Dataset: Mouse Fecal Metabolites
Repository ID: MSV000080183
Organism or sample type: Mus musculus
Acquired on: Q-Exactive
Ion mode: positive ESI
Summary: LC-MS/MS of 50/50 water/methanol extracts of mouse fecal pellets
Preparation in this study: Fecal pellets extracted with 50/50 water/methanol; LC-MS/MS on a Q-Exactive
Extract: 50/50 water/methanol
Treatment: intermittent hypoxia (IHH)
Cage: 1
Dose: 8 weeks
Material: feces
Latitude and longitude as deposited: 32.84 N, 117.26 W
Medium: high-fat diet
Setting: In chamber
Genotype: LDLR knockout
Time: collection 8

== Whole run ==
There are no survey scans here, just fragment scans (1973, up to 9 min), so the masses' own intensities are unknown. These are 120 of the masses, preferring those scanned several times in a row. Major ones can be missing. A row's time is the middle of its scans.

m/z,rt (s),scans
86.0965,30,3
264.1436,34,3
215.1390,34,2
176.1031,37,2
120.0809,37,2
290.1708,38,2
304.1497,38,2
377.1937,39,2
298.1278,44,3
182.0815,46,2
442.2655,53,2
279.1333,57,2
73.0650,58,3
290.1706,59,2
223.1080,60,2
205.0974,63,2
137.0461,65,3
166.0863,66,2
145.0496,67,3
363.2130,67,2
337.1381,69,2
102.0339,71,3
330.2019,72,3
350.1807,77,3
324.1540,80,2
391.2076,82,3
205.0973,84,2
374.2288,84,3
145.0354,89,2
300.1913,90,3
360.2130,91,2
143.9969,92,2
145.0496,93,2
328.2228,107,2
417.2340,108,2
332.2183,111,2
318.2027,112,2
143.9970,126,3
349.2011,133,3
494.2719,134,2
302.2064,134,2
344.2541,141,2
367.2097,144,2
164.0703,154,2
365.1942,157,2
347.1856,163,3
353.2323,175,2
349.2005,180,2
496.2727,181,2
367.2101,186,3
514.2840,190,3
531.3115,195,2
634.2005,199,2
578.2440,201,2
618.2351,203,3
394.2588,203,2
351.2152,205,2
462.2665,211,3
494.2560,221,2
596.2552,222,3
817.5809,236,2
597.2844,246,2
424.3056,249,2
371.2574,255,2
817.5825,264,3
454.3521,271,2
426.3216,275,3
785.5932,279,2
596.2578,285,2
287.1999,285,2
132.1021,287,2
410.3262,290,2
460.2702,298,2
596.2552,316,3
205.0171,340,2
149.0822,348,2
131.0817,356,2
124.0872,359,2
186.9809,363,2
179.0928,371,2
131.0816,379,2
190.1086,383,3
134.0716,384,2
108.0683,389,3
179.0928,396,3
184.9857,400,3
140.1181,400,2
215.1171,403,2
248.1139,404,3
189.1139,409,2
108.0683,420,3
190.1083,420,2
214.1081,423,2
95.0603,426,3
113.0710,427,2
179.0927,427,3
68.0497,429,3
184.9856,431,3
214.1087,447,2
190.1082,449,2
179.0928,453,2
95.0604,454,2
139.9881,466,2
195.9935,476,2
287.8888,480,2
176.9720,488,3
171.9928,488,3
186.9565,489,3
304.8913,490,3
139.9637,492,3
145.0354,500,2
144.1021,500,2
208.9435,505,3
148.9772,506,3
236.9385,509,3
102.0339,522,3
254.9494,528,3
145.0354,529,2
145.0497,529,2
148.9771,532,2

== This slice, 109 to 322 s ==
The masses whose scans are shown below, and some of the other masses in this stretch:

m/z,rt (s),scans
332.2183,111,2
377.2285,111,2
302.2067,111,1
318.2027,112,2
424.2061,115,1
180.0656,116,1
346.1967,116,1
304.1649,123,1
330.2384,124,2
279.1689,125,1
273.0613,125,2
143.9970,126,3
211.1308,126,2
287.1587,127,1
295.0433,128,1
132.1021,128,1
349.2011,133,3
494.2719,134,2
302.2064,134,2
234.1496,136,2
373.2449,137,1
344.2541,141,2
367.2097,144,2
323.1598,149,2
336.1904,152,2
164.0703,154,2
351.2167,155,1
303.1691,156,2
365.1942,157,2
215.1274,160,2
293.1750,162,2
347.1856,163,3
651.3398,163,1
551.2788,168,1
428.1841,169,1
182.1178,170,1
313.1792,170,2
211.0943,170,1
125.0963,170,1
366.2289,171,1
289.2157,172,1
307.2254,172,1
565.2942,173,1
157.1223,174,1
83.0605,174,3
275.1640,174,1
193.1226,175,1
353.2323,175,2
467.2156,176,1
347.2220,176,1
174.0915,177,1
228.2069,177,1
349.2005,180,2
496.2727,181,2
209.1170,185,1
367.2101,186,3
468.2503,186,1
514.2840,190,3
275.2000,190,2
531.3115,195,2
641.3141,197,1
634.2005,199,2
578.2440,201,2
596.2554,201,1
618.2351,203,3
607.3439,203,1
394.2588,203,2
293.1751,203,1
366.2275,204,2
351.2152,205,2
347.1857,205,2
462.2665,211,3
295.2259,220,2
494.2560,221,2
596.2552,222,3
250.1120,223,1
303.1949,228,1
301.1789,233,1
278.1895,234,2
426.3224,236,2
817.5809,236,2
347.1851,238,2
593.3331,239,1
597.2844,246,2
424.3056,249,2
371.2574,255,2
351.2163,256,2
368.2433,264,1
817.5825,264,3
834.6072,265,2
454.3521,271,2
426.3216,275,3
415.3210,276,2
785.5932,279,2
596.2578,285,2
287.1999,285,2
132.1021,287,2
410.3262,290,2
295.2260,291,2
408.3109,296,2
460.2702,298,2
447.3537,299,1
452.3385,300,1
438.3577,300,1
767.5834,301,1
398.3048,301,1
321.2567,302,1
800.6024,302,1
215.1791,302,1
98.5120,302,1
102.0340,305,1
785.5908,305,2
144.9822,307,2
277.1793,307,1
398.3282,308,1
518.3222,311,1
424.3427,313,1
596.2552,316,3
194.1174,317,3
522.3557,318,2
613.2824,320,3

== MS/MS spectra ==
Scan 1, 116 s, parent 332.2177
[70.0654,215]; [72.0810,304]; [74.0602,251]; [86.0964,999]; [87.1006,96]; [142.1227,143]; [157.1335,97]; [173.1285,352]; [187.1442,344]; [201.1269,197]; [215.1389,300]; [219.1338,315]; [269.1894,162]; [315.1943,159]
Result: C15H30N3O5+; most likely C15H29N3O5 as [M+H]+. No structure assigned. (p = 0.92).
Peaks: 219.1338 = C9H19N2O4+; 215.1389 = C10H19N2O3+; 201.1269 = C14H17O+; 187.1442 = C9H19N2O2+; 173.1285 = C8H17N2O2+; 157.1335 = C8H17N2O+; 142.1227 = C8H16NO+; 86.0964 = C5H12N+; 74.0602 = C3H8NO+; 72.0810 = C4H10N+; 70.0654 = C4H8N+
Possible structures for C15H29N3O5 [M+H]+ (probability): Ile-Thr-Val, CCC(C)C(N)C(=O)NC(C(=O)NC(C(=O)O)C(C)C)C(C)O (0.17); not listed (0.83)

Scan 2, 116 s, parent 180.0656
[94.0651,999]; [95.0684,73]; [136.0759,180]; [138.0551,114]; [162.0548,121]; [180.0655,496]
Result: [M+H]+ of 4-Acetamidobenzoic acid (C9H9NO3); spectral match. CC(=O)Nc1ccc(C(=O)O)cc1.
Peaks: 180.0655 = precursor; 162.0548 = C9H8NO2+ (H2O lost); 138.0551 = C7H8NO2+ (C2H2O lost); 136.0759 = C8H10NO+ (CO2 lost); 94.0651 = C6H8N+ (C3H2O3 lost)

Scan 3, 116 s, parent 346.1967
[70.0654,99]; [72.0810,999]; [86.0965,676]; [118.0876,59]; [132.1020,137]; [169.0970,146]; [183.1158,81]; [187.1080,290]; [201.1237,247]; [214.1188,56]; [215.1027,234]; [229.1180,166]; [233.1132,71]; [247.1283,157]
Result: C15H28N3O6+; most likely C15H27N3O6 as [M+H]+. No structure assigned. (p = 0.98).
Peaks: 247.1283 = C10H19N2O5+ (C5H9NO lost); 233.1132 = C9H17N2O5+; 229.1180 = C10H17N2O4+; 215.1027 = C9H15N2O4+; 214.1188 = C9H16N3O3+; 201.1237 = C9H17N2O3+; 187.1080 = C8H15N2O3+; 183.1158 = C14H15+; 169.0970 = C8H13N2O2+; 132.1020 = C6H14NO2+; 86.0965 = C5H12N+; 72.0810 = C4H10N+; 70.0654 = C4H8N+
Possible structures for C15H27N3O6 [M+H]+ (probability): Val-Asp-Ile, CCC(C)C(NC(=O)C(CC(=O)O)NC(=O)C(N)C(C)C)C(=O)O (0.09); Val-Asp-Leu, CC(C)CC(NC(=O)C(CC(=O)O)NC(=O)C(N)C(C)C)C(=O)O (0.07); not listed (0.84)

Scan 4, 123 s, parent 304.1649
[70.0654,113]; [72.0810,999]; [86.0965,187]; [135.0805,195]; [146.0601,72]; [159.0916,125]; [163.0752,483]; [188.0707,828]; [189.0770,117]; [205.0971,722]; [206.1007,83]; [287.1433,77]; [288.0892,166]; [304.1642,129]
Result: Val-trp, C16H21N3O3, [M+H]+, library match (level 2). SMILES c1cccc2c(CC(NC(=O)C(N)C(C)C)C(=O)O)c[nH]c12.
Peaks: 304.1642 = precursor; 205.0971 = C11H13N2O2+ from *NC(Cc1c[nH]c2ccccc12)C(=O)O; 188.0707 = C11H10NO2+ from *C(Cc1c[nH]c2ccccc12)C(=O)O; 163.0752 = C10H11O2+; 159.0916 = C10H11N2+ tryptophan immonium; 146.0601 = C9H8NO+; 135.0805 = C9H11O+; 86.0965 = C5H12N+; 72.0810 = C4H10N+ valine immonium; 70.0654 = C4H8N+

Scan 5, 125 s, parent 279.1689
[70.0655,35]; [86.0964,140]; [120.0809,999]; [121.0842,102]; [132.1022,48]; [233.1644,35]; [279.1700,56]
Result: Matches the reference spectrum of H-Phe-Leu-OH. Formula C15H22N2O3, ion [M+H]+, structure O=C(O)C(CC(C)C)NC(=O)C(N)Cc1ccccc1. The spectrum does not separate it from Phenylalanylisoleucine (CCC(C)C(NC(=O)C(N)Cc1ccccc1)C(=O)O).
Peaks: 279.1700 = precursor; 233.1644 = C14H21N2O+ (CH2O2 lost); 132.1022 = C6H14NO2+; 120.0809 = C8H10N+; 86.0964 = C5H12N+; 70.0655 = C4H8N+

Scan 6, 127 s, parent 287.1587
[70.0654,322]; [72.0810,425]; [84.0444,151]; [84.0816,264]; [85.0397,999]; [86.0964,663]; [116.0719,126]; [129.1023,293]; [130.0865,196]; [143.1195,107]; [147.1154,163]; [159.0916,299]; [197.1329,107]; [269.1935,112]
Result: Composition C13H23N2O5+; not identified further. (p = 0.99).
Peaks: 159.0916 = C10H11N2+; 130.0865 = C6H12NO2+; 129.1023 = C6H13N2O+; 86.0964 = C5H12N+; 85.0397 = C3H5N2O+; 84.0816 = C5H10N+; 84.0444 = C4H6NO+; 72.0810 = C4H10N+; 70.0654 = C4H8N+

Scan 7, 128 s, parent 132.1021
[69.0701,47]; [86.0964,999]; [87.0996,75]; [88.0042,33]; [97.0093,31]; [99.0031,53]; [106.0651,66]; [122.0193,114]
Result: C6H14NO2+; most likely C6H13NO2 as [M+H]+. No structure assigned. (p = 0.95). Class: Carboxylic acids and derivatives.
Peaks: 86.0964 = C5H12N+ (CH2O2 lost); 69.0701 = C5H9+ (CH5NO2 lost)
Possible structures for C6H13NO2 [M+H]+ (probability): Leucine, CC(C)CC(N)C(=O)O (0.48); Isoleucine, CCC(C)C(N)C(=O)O (0.08); Norleucine, CCCCC(N)C(=O)O (0.03); not listed (0.41)

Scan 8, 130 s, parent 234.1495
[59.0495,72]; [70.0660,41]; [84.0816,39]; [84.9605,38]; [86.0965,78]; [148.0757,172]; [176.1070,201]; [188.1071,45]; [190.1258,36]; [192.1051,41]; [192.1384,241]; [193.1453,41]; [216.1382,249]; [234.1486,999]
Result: Composition C14H20NO2+; not identified further. (p = 0.97).
Peaks: 234.1486 = precursor; 216.1382 = C14H18NO+ (H2O lost); 193.1453 = C12H19NO+•; 192.1384 = C12H18NO+ (C2H2O lost); 188.1071 = C12H14NO+ (C2H6O lost); 176.1070 = C11H14NO+ (C3H6O lost); 148.0757 = C9H10NO+ (C5H10O lost); 86.0965 = C5H12N+; 84.0816 = C5H10N+; 70.0660 = C4H8N+; 59.0495 = C3H7O+

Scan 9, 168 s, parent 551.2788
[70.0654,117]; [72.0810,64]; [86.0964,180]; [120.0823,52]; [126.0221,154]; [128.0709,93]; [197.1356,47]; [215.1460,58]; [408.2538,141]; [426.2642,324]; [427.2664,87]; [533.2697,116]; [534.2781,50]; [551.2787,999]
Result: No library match. Formula: undetermined. Neutral losses: H2O to 533.2697. Small ions: 86.0964 C5H12N+, 72.0810 C4H10N+, 70.0654 C4H8N+.

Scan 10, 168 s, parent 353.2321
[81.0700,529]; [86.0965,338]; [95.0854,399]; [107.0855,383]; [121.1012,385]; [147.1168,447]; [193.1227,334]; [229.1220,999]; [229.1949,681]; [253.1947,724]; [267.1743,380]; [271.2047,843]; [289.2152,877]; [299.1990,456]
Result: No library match. Formula: undetermined. Neutral losses: CH2O2 + H2O to 289.2152. Small ions: 147.1168 C11H15+, 121.1012 C9H13+, 107.0855 C8H11+, 95.0854 C7H11+, 86.0965 C5H12N+, 81.0700 C6H9+.

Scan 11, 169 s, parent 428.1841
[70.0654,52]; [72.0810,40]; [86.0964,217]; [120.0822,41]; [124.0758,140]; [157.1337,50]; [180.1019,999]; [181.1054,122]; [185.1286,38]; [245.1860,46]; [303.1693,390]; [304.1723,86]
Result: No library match. Ranked ion formulas (unconfirmed): C19H30N3O6S+ 0.11. Small ions: 86.0964 C5H12N+, 70.0654 C4H8N+.

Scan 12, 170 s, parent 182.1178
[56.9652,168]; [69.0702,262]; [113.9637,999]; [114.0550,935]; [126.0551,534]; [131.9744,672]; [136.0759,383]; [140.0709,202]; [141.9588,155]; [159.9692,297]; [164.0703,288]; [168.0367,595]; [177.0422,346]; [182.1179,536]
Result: Ion formula probably C10H16NO2+. This scan alone may not settle the call. Some main peaks are unassigned, so the spectrum may be mixed.

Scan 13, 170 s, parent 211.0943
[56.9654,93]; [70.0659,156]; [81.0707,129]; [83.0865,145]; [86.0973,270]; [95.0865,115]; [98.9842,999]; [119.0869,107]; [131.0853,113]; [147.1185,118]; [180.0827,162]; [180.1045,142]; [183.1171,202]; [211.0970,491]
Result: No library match. Formula: undetermined. Small ions: 131.0853 C10H11+, 95.0865 C7H11+, 83.0865 C6H11+, 81.0707 C6H9+, 70.0659 C4H8N+.

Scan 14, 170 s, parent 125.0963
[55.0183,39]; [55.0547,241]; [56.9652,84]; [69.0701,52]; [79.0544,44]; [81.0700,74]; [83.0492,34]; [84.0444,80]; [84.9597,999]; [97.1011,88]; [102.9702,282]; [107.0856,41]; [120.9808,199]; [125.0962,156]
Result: C8H13O+; most likely C8H12O as [M+H]+. No structure assigned. Some main peaks are unassigned, so the spectrum may be mixed.

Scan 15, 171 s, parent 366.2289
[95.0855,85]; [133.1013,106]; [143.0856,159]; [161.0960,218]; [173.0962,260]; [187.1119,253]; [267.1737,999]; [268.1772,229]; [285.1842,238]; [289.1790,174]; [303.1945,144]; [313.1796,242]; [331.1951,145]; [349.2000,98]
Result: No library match. Ranked ion formulas (unconfirmed): C20H32NO5+ 0.69. If C20H32NO5+: fragment formulas: 349.2000 C20H29O5+, 313.1796 C20H25O3+, 303.1945 C19H27O3+, 289.1790 C18H25O3+, 285.1842 C19H25O2+, 267.1737 C19H23O+, 187.1119 C13H15O+, 173.0962 C12H13O+, 161.0960 C11H13O+, 143.0856 C11H11+, 133.1013 C10H13+, 95.0855 C7H11+.

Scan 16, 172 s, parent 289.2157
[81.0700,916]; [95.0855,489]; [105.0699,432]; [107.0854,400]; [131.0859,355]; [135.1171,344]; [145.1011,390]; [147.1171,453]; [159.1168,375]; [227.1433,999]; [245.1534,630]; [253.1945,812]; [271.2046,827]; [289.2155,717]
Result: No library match. Formula: undetermined. Neutral losses: H2O to 271.2046, 2 H2O to 253.1945. Small ions: 159.1168 C12H15+, 147.1171 C11H15+, 145.1011 C11H13+, 135.1171 C10H15+, 131.0859 C10H11+, 107.0854 C8H11+, 105.0699 C8H9+, 95.0855 C7H11+, 81.0700 C6H9+.

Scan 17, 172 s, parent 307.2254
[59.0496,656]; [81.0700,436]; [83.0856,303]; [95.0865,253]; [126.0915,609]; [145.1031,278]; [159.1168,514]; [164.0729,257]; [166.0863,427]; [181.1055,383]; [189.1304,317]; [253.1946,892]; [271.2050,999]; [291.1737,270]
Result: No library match. Formula: undetermined. Neutral losses: 2 H2O to 271.2050, 3 H2O to 253.1946. Small ions: 159.1168 C12H15+, 95.0865 C7H11+, 83.0856 C6H11+, 81.0700 C6H9+, 59.0496 C3H7O+.

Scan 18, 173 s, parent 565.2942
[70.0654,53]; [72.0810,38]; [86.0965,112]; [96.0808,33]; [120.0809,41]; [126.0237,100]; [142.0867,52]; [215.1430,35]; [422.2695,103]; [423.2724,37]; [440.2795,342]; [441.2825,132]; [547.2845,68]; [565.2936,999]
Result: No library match. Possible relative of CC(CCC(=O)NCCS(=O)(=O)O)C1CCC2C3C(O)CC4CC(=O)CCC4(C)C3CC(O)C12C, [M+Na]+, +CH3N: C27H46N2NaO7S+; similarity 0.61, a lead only. Ranked ion formulas (unconfirmed): C29H45N2O7S+ 0.35. Neutral losses: H2O to 547.2845. Small ions: 120.0809 C8H10N+, 96.0808 C6H10N+, 86.0965 C5H12N+, 72.0810 C4H10N+, 70.0654 C4H8N+.

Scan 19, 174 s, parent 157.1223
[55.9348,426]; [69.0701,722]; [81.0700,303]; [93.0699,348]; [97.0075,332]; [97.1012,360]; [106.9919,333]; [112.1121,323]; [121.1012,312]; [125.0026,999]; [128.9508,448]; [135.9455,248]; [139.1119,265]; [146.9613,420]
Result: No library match. Formula: undetermined. Neutral losses: H2O to 139.1119, 2 H2O to 121.1012, C2H4O2 to 97.1012. Small ions: 112.1121 C7H14N+, 97.1012 C7H13+, 81.0700 C6H9+, 69.0701 C5H9+.

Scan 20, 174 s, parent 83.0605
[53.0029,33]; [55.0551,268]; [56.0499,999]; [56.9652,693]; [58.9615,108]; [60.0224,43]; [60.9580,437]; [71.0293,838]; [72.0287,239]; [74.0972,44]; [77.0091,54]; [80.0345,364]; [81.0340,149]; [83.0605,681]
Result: Composition C4H7N2+; not identified further. This scan alone may not settle the call. Some main peaks are unassigned, so the spectrum may be mixed.

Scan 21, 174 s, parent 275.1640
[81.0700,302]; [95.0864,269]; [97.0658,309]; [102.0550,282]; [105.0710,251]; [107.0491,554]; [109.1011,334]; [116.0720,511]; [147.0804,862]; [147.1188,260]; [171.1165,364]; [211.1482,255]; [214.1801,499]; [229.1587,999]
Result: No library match. Formula: undetermined. Neutral losses: CH2O2 to 229.1587, CH2O2 + H2O to 211.1482. Small ions: 171.1165 C13H15+, 109.1011 C8H13+, 105.0710 C8H9+, 97.0658 C6H9O+, 95.0864 C7H11+, 81.0700 C6H9+.

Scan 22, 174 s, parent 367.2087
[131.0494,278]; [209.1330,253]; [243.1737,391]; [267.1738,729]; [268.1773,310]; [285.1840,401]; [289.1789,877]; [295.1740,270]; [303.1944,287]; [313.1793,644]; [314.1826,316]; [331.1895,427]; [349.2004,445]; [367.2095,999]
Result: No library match. Formula: undetermined. Neutral losses: H2O to 349.2004, 2 H2O to 331.1895, CH2O2 + H2O to 303.1944.

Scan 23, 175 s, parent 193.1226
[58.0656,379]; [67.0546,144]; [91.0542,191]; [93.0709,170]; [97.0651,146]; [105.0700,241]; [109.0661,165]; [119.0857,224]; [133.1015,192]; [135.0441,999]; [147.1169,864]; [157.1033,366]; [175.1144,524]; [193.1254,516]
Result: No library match. Formula: undetermined. Neutral losses: CH2O2 to 147.1169, C2H4O2 to 133.1015. Small ions: 147.1169 C11H15+, 133.1015 C10H13+, 119.0857 C9H11+, 105.0700 C8H9+, 93.0709 C7H9+, 91.0542 C7H7+, 67.0546 C5H7+, 58.0656 C3H8N+.

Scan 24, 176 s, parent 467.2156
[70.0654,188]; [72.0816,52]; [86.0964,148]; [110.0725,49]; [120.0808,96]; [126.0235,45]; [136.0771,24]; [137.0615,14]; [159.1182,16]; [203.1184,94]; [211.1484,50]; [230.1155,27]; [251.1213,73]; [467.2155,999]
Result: Tentatively JBIR-94, COc1cc(CCC(=O)NCCCCNC(=O)CCc2ccc(O)c(OC)c2)ccc1O (C24H32N2O6, [M+Na]+). Another ion of the same compound would help confirm this. (p = 0.53).
Peaks: 467.2155 = precursor; 230.1155 = C12H17NNaO2+; 211.1484 = C16H19+; 203.1184 = C12H15N2O+; 120.0808 = C8H10N+; 86.0964 = C5H12N+; 72.0816 = C4H10N+; 70.0654 = C4H8N+

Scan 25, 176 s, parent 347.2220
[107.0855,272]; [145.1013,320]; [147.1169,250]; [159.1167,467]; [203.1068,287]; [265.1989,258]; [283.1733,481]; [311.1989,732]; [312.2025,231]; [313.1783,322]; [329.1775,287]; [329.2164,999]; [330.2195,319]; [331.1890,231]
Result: C21H31O4+; most likely C21H30O4 as [M+H]+. No structure assigned. (p = 0.82).
Peaks: 331.1890 = C20H27O4+ (CH4 lost); 313.1783 = C20H25O3+; 311.1989 = C21H27O2+ (2 H2O lost); 203.1068 = C13H15O2+; 159.1167 = C12H15+; 147.1169 = C11H15+; 145.1013 = C11H13+; 107.0855 = C8H11+

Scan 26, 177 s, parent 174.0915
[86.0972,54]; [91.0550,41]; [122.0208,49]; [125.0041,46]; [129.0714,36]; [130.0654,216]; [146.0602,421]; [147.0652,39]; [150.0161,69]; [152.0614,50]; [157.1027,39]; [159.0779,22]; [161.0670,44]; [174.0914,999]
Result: Composition C11H12NO+; not identified further. This scan alone may not settle the call. (p = 0.93).
Peaks: 174.0914 = precursor; 146.0602 = C9H8NO+ (C2H4 lost); 130.0654 = C9H8N+ (C2H4O lost); 91.0550 = C7H7+ (C4H5NO lost)

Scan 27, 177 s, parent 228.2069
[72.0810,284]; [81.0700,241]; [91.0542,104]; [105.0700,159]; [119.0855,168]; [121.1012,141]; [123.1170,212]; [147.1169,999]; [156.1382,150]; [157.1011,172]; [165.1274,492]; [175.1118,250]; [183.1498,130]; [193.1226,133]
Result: Ion formula probably C12H26N3O+. The call may need more than this one scan.

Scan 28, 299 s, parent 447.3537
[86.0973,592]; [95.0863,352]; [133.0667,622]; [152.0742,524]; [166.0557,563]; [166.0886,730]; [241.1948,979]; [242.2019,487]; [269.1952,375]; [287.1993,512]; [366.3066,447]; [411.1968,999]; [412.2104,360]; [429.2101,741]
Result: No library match. Formula: undetermined. Small ions: 95.0863 C7H11+, 86.0973 C5H12N+.

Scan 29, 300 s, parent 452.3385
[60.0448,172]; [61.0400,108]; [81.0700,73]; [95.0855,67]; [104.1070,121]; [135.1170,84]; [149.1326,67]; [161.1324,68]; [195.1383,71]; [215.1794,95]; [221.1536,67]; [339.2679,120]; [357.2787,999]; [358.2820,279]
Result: C26H46NO5+; most likely C26H42O5 as [M+NH4]+. No structure assigned. (p = 0.94).
Peaks: 357.2787 = C24H37O2+; 339.2679 = C24H35O+; 221.1536 = C14H21O2+; 215.1794 = C16H23+; 195.1383 = C12H19O2+; 161.1324 = C12H17+; 149.1326 = C11H17+; 135.1170 = C10H15+; 95.0855 = C7H11+; 81.0700 = C6H9+
Possible structures for C26H42O5 [M+NH4]+ (probability): CC(=O)OC1CC2CC(O)CCC2(C)C2CCC3(C)C(C(C)CCC(=O)O)CCC3C12 (0.11); CC(=O)OC1CCC2(C)C(CCC3C2CC(O)C2(C)C(C(C)CCC(=O)O)CCC32)C1 (0.10); CC(=O)OC1CCC2(C)C(C1)CC(O)C1C2CCC2(C)C(C(C)CCC(=O)O)CCC12 (0.09); CC(=O)OC1CC2C(CCC3CC(O)CCC32C)C2CCC(C(C)CCC(=O)O)C12C (0.05); not listed (0.65)

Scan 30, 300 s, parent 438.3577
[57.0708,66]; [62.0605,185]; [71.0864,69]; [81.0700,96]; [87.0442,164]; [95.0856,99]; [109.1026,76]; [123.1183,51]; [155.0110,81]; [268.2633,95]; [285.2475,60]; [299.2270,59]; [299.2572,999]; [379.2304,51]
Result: Ion formula probably C26H48NO4+. This scan alone may not settle the call. (p = 0.73).
Peaks: 299.2572 = C18H35O3+; 268.2633 = C17H34NO+; 95.0856 = C7H11+; 87.0442 = C4H7O2+; 81.0700 = C6H9+; 71.0864 = C5H11+; 62.0605 = C2H8NO+; 57.0708 = C4H9+

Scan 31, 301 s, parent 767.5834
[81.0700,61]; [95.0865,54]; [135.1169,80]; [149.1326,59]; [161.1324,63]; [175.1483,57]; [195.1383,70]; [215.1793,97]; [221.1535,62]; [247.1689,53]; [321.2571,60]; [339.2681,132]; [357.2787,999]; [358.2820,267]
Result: [M+H]+ of C48H78O7; a weak lead is CC(CCC(=O)OC1CCC2(C)C(CCC3C2CC(O)C2(C)C(C(C)CCC(=O)O)CCC32)C1)C1CCC2C3CCC4CC(O)CCC4(C)C3CC(O)C12C or something close to it. (p = 0.51).
Peaks: 357.2787 = C24H37O2+; 339.2681 = C24H35O+; 321.2571 = C24H33+; 247.1689 = C16H23O2+; 221.1535 = C14H21O2+; 215.1793 = C16H23+; 195.1383 = C12H19O2+; 175.1483 = C13H19+; 161.1324 = C12H17+; 149.1326 = C11H17+; 135.1169 = C10H15+; 95.0865 = C7H11+; 81.0700 = C6H9+

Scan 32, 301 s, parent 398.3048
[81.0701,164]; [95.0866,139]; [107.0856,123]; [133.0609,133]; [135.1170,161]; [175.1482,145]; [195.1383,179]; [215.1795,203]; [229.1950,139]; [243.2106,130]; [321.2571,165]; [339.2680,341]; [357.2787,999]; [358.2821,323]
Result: Ion formula probably C26H40NO2+. (p = 0.65).
Peaks: 357.2787 = C24H37O2+ (C2H3N lost); 339.2680 = C24H35O+ (C2H5NO lost); 321.2571 = C24H33+ (C2H7NO2 lost); 243.2106 = C18H27+; 229.1950 = C17H25+; 215.1795 = C16H23+; 195.1383 = C12H19O2+; 175.1482 = C13H19+; 135.1170 = C10H15+; 107.0856 = C8H11+; 95.0866 = C7H11+; 81.0701 = C6H9+
Possible structures for C26H43NO4 [M+H-2H2O]+ (probability): CC(=O)NC1CC2CC(O)CCC2(C)C2CCC3(C)C(C(C)CCC(=O)O)CCC3C12 (0.10); CC(=O)NC1CCC2(C)C(C1)CC(O)C1C2CCC2(C)C(C(C)CCC(=O)O)CCC12 (in silico) (0.07); not listed (0.83)

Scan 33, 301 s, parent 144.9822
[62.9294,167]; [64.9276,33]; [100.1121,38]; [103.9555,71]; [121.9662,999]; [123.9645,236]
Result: Likely inorganic or metal-containing ion. (p = 0.80)

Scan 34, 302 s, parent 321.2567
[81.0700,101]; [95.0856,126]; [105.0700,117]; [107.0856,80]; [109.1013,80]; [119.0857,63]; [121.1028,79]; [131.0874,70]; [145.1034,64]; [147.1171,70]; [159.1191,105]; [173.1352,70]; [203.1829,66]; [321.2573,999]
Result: Ion formula probably C24H33+. The call may need more than this one scan. (p = 0.60).
Peaks: 321.2573 = precursor; 147.1171 = C11H15+; 119.0857 = C9H11+; 109.1013 = C8H13+; 107.0856 = C8H11+; 105.0700 = C8H9+; 95.0856 = C7H11+; 81.0700 = C6H9+
Possible structures for C24H36O2 [M+H-2H2O]+ (probability): CC12CCC(O)CC1=CC(O)C1C2CCC2(C)C(C3=CCCC3)CCC12 (0.20); CC#CC(C)(O)C1CCC2C3CC=C4CC(O)CCC4(C)C3CCC21C (0.04); CC12CCC(C3=CCCC3)CC1=CC(O)C1C2CCC2(C)C(O)CCC12 (0.04); not listed (0.72)

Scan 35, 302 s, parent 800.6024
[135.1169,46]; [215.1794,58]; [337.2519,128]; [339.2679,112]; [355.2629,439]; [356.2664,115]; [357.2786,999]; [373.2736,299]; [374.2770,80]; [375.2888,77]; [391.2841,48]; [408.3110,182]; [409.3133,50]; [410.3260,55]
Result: Ion formula probably C48H82NO8+. Another ion of the same compound would help confirm this. (p = 0.72).
Peaks: 410.3260 = C24H44NO4+; 408.3110 = C24H42NO4+; 391.2841 = C24H39O4+; 375.2888 = C24H39O3+; 373.2736 = C24H37O3+; 357.2786 = C24H37O2+; 355.2629 = C24H35O2+; 339.2679 = C24H35O+; 337.2519 = C24H33O+; 215.1794 = C16H23+; 135.1169 = C10H15+

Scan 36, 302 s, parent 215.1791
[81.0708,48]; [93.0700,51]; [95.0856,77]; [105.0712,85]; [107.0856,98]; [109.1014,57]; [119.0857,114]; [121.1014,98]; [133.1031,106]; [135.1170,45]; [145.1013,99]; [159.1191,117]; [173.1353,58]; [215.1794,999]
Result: Composition C16H23+; not identified further. May be an in-source fragment. (p = 1.00).
Peaks: 215.1794 = precursor; 145.1013 = C11H13+ (C5H10 lost); 135.1170 = C10H15+ (C6H8 lost); 121.1014 = C9H13+ (C7H10 lost); 119.0857 = C9H11+ (C7H12 lost); 109.1014 = C8H13+; 107.0856 = C8H11+; 95.0856 = C7H11+; 93.0700 = C7H9+; 81.0708 = C6H9+

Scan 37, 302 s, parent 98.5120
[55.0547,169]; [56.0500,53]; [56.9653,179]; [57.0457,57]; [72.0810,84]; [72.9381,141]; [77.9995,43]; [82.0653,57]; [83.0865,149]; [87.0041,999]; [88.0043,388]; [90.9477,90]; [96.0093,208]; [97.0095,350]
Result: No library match. Formula: undetermined.

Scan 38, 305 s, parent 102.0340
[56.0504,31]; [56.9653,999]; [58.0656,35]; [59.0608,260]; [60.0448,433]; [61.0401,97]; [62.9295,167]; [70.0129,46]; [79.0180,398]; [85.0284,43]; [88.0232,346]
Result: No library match. Formula: undetermined.

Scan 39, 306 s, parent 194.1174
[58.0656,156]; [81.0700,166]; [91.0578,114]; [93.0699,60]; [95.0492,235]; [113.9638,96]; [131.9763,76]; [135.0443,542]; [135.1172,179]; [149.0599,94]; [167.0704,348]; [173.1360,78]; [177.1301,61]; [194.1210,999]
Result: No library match. Formula: undetermined. Neutral losses: C2H7N to 149.0599, C3H9N to 135.0443. Small ions: 135.1172 C10H15+, 93.0699 C7H9+, 81.0700 C6H9+, 58.0656 C3H8N+.

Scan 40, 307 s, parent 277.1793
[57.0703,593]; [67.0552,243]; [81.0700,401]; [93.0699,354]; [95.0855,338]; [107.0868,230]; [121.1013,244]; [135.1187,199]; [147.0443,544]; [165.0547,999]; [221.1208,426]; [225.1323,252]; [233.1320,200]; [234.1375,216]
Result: Tentatively 3,5-Di-tert-butyl-4-hydroxycinnamic acid, (E)-, CC(C)(C)c1cc(C=CC(=O)O)cc(C(C)(C)C)c1O (C17H24O3, [M+H]+). (p = 0.60).
Peaks: 165.0547 = C9H9O3+; 147.0443 = C9H7O2+; 121.1013 = C9H13+; 95.0855 = C7H11+; 93.0699 = C7H9+; 81.0700 = C6H9+; 67.0552 = C5H7+; 57.0703 = C4H9+
Possible structures for C17H24O3 [M+H]+ (probability): 3,5-Di-tert-butyl-4-hydroxycinnamic acid, (E)-, CC(C)(C)c1cc(C=CC(=O)O)cc(C(C)(C)C)c1O (0.60); 3-(3,5-ditert-butyl-2-hydroxyphenyl)prop-2-enoic acid, CC(C)(C)c1cc(C=CC(=O)O)c(O)c(C(C)(C)C)c1 (0.04); 6,8-ditert-butyl-2-hydroxy-2,3-dihydrochromen-4-one, CC(C)(C)c1cc2c(c(C(C)(C)C)c1)OC(O)CC2=O (0.03); not listed (0.33)

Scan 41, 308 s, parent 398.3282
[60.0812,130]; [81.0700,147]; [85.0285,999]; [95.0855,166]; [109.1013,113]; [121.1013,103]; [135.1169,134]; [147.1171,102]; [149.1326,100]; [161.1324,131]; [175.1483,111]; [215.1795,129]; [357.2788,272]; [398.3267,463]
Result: Ion formula probably C23H44NO4+. (p = 0.55).
Peaks: 398.3267 = precursor; 215.1795 = C16H23+; 175.1483 = C13H19+; 161.1324 = C12H17+; 149.1326 = C11H17+; 147.1171 = C11H15+; 135.1169 = C10H15+; 121.1013 = C9H13+; 109.1013 = C8H13+; 95.0855 = C7H11+; 85.0285 = C4H5O2+; 81.0700 = C6H9+; 60.0812 = C3H10N+

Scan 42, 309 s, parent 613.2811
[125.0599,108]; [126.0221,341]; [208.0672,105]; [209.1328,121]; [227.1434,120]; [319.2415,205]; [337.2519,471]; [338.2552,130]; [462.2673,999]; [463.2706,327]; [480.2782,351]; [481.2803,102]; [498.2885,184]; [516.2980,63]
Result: [M+NH4]+ of C26H45NO10S2; a weak lead is 3-Sulfocholyltaurine, CC(CCC(=O)NCCS(=O)(=O)O)C1CCC2C3C(O)CC4CC(OS(=O)(=O)O)CCC4(C)C3CC(O)C12C or something close to it. (p = 0.52).
Peaks: 516.2980 = C26H46NO7S+ (H3NO3S lost); 498.2885 = C23H48NO6S2+; 462.2673 = C22H40NO9+; 227.1434 = C16H19O+; 208.0672 = C10H12N2OS+•; 126.0221 = C2H8NO3S+; 125.0599 = C7H9O2+
Possible structures for C26H45NO10S2 [M+NH4]+ (probability): 3-Sulfocholyltaurine, CC(CCC(=O)NCCS(=O)(=O)O)C1CCC2C3C(O)CC4CC(OS(=O)(=O)O)CCC4(C)C3CC(O)C12C (0.28); CC(CCC(=O)NCCS(=O)(=O)O)C1CCC2C3C(OS(=O)(=O)O)CC4CC(O)CCC4(C)C3CC(O)C12C (0.14); CC(CCC(=O)NCCS(=O)(=O)O)C1CCC2C3C(O)CC4CC(O)CCC4(C)C3CC(OS(=O)(=O)O)C12C (in silico) (0.03); not listed (0.55)

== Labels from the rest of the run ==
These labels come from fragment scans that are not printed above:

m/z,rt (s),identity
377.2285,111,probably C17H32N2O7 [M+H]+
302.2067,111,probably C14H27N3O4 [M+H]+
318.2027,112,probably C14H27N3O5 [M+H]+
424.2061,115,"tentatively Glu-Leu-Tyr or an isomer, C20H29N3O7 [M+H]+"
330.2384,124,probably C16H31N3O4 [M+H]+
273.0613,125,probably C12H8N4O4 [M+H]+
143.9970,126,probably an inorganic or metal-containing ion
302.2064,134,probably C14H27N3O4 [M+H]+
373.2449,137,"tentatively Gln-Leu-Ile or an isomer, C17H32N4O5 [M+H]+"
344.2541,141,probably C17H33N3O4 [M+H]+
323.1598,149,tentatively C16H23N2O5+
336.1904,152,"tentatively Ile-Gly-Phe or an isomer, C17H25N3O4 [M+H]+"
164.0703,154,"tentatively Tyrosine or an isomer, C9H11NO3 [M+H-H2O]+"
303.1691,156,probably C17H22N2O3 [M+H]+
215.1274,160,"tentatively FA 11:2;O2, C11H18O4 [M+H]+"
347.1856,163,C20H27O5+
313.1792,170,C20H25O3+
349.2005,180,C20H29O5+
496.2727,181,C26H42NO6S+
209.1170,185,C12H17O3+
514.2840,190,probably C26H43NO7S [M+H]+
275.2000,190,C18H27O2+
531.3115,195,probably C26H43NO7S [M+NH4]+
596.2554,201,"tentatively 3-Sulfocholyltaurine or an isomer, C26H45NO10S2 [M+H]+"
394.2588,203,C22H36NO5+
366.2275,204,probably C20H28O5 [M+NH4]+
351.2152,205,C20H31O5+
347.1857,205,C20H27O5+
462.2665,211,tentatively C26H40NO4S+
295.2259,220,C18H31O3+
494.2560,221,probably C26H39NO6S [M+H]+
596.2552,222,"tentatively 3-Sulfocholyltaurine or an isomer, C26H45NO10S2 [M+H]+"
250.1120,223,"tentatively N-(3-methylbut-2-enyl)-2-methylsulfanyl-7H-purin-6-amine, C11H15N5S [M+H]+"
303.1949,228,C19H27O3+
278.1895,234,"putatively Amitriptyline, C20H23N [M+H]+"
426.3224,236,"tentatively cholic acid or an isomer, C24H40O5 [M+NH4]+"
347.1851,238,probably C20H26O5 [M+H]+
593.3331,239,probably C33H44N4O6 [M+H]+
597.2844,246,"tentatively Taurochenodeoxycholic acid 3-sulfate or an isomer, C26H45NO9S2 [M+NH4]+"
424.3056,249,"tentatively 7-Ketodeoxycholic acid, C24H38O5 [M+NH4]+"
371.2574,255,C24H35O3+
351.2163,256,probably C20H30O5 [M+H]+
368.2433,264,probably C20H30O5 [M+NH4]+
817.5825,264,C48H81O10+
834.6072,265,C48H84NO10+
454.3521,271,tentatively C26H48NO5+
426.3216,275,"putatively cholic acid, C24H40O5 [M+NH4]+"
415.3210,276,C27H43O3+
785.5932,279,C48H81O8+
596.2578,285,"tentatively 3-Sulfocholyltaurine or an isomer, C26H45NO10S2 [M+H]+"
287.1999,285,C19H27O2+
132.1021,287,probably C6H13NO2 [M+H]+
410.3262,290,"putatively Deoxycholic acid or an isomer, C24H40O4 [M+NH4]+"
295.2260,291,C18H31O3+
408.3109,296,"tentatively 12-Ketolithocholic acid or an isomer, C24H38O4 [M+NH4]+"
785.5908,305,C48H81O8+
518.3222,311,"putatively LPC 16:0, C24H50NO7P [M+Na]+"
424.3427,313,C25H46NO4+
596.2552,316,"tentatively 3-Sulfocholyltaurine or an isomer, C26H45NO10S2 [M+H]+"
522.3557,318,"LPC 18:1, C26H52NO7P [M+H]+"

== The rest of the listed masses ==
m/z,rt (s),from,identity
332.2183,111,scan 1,probably C15H29N3O5 [M+H]+
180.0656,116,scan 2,"putatively 4-Acetamidobenzoic acid, C9H9NO3 [M+H]+"
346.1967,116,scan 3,probably C15H27N3O6 [M+H]+
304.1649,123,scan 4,"putatively Val-trp, C16H21N3O3 [M+H]+"
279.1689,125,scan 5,"putatively H-Phe-Leu-OH or an isomer, C15H22N2O3 [M+H]+"
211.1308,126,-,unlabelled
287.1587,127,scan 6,C13H23N2O5+
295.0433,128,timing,probably [M+Na]+ of the molecule that gives 273.0613 (C12H8N4O4)
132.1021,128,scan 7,probably C6H13NO2 [M+H]+
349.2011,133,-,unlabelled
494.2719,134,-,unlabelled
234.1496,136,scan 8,C14H20NO2+
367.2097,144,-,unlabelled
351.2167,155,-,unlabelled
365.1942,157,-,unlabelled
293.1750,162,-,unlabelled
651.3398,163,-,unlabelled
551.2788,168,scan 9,unlabelled
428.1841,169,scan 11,unlabelled
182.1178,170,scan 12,tentatively C10H16NO2+ (the spectrum may be mixed)
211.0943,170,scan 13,unlabelled
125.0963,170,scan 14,probably C8H12O [M+H]+ (the spectrum may be mixed)
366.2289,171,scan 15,unlabelled
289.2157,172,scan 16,unlabelled
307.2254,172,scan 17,unlabelled
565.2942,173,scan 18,unlabelled
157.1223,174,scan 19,unlabelled
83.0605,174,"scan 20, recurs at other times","probably C4H7N2+ (the spectrum may be mixed) (perhaps background, or a peak's tail)"
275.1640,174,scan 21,unlabelled
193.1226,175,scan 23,unlabelled
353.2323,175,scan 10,unlabelled
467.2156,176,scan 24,"tentatively JBIR-94, C24H32N2O6 [M+Na]+"
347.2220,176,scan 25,probably C21H30O4 [M+H]+
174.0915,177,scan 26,probably C11H12NO+
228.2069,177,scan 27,tentatively C12H26N3O+
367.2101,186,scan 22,unlabelled
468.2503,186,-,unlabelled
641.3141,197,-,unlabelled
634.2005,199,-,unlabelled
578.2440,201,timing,probably [M+H-H2O]+ of the molecule that gives 596.2554 (tentatively 3-Sulfocholyltaurine or an isomer)
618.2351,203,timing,probably [M+Na]+ of the molecule that gives 596.2554 (tentatively 3-Sulfocholyltaurine or an isomer)
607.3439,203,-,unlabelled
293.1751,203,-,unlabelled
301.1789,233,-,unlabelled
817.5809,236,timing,probably [2M+H]+ of the molecule that gives 426.3224 (tentatively cholic acid or an isomer)
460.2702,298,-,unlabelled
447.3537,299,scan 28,unlabelled
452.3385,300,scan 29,probably C26H42O5 [M+NH4]+
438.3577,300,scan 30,tentatively C26H48NO4+
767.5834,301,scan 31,"tentatively CC(CCC(=O)OC1CCC2(C)C(CCC3C2CC(O)C2(C)C(C(C)CCC(=O)O)CCC32)C1)C1CCC2C3CCC4CC(O)CCC4(C)C3CC(O)C12C or an isomer, C48H78O7 [M+H]+"
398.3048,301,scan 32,tentatively C26H40NO2+
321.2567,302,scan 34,tentatively C24H33+
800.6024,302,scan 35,tentatively C48H82NO8+
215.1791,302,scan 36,C16H23+
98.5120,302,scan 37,unlabelled
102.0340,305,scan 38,unlabelled
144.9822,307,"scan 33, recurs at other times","probably an inorganic or metal-containing ion (perhaps background, or a peak's tail)"
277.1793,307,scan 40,"tentatively 3,5-Di-tert-butyl-4-hydroxycinnamic acid, (E)-, C17H24O3 [M+H]+, usually a lab contaminant"
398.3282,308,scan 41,tentatively C23H44NO4+
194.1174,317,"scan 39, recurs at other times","unlabelled (perhaps background, or a peak's tail)"
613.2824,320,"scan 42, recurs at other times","tentatively 3-Sulfocholyltaurine or an isomer, C26H45NO10S2 [M+NH4]+ (perhaps background, or a peak's tail)"

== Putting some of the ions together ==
- At 125 s, 2 masses probably come from one molecule, C12H8N4O4: 273.0613 [M+H]+ and 295.0433 [M+Na]+.
- At 201 s, 3 masses probably come from one molecule, tentatively 3-Sulfocholyltaurine or an isomer (C26H45NO10S2): 596.2554 [M+H]+, 618.2351 [M+Na]+ and 578.2440 [M+H-H2O]+.
- At 236 s, 2 masses probably come from one molecule, tentatively cholic acid or an isomer (C24H40O5): 426.3224 [M+NH4]+ and 817.5809 [2M+H]+.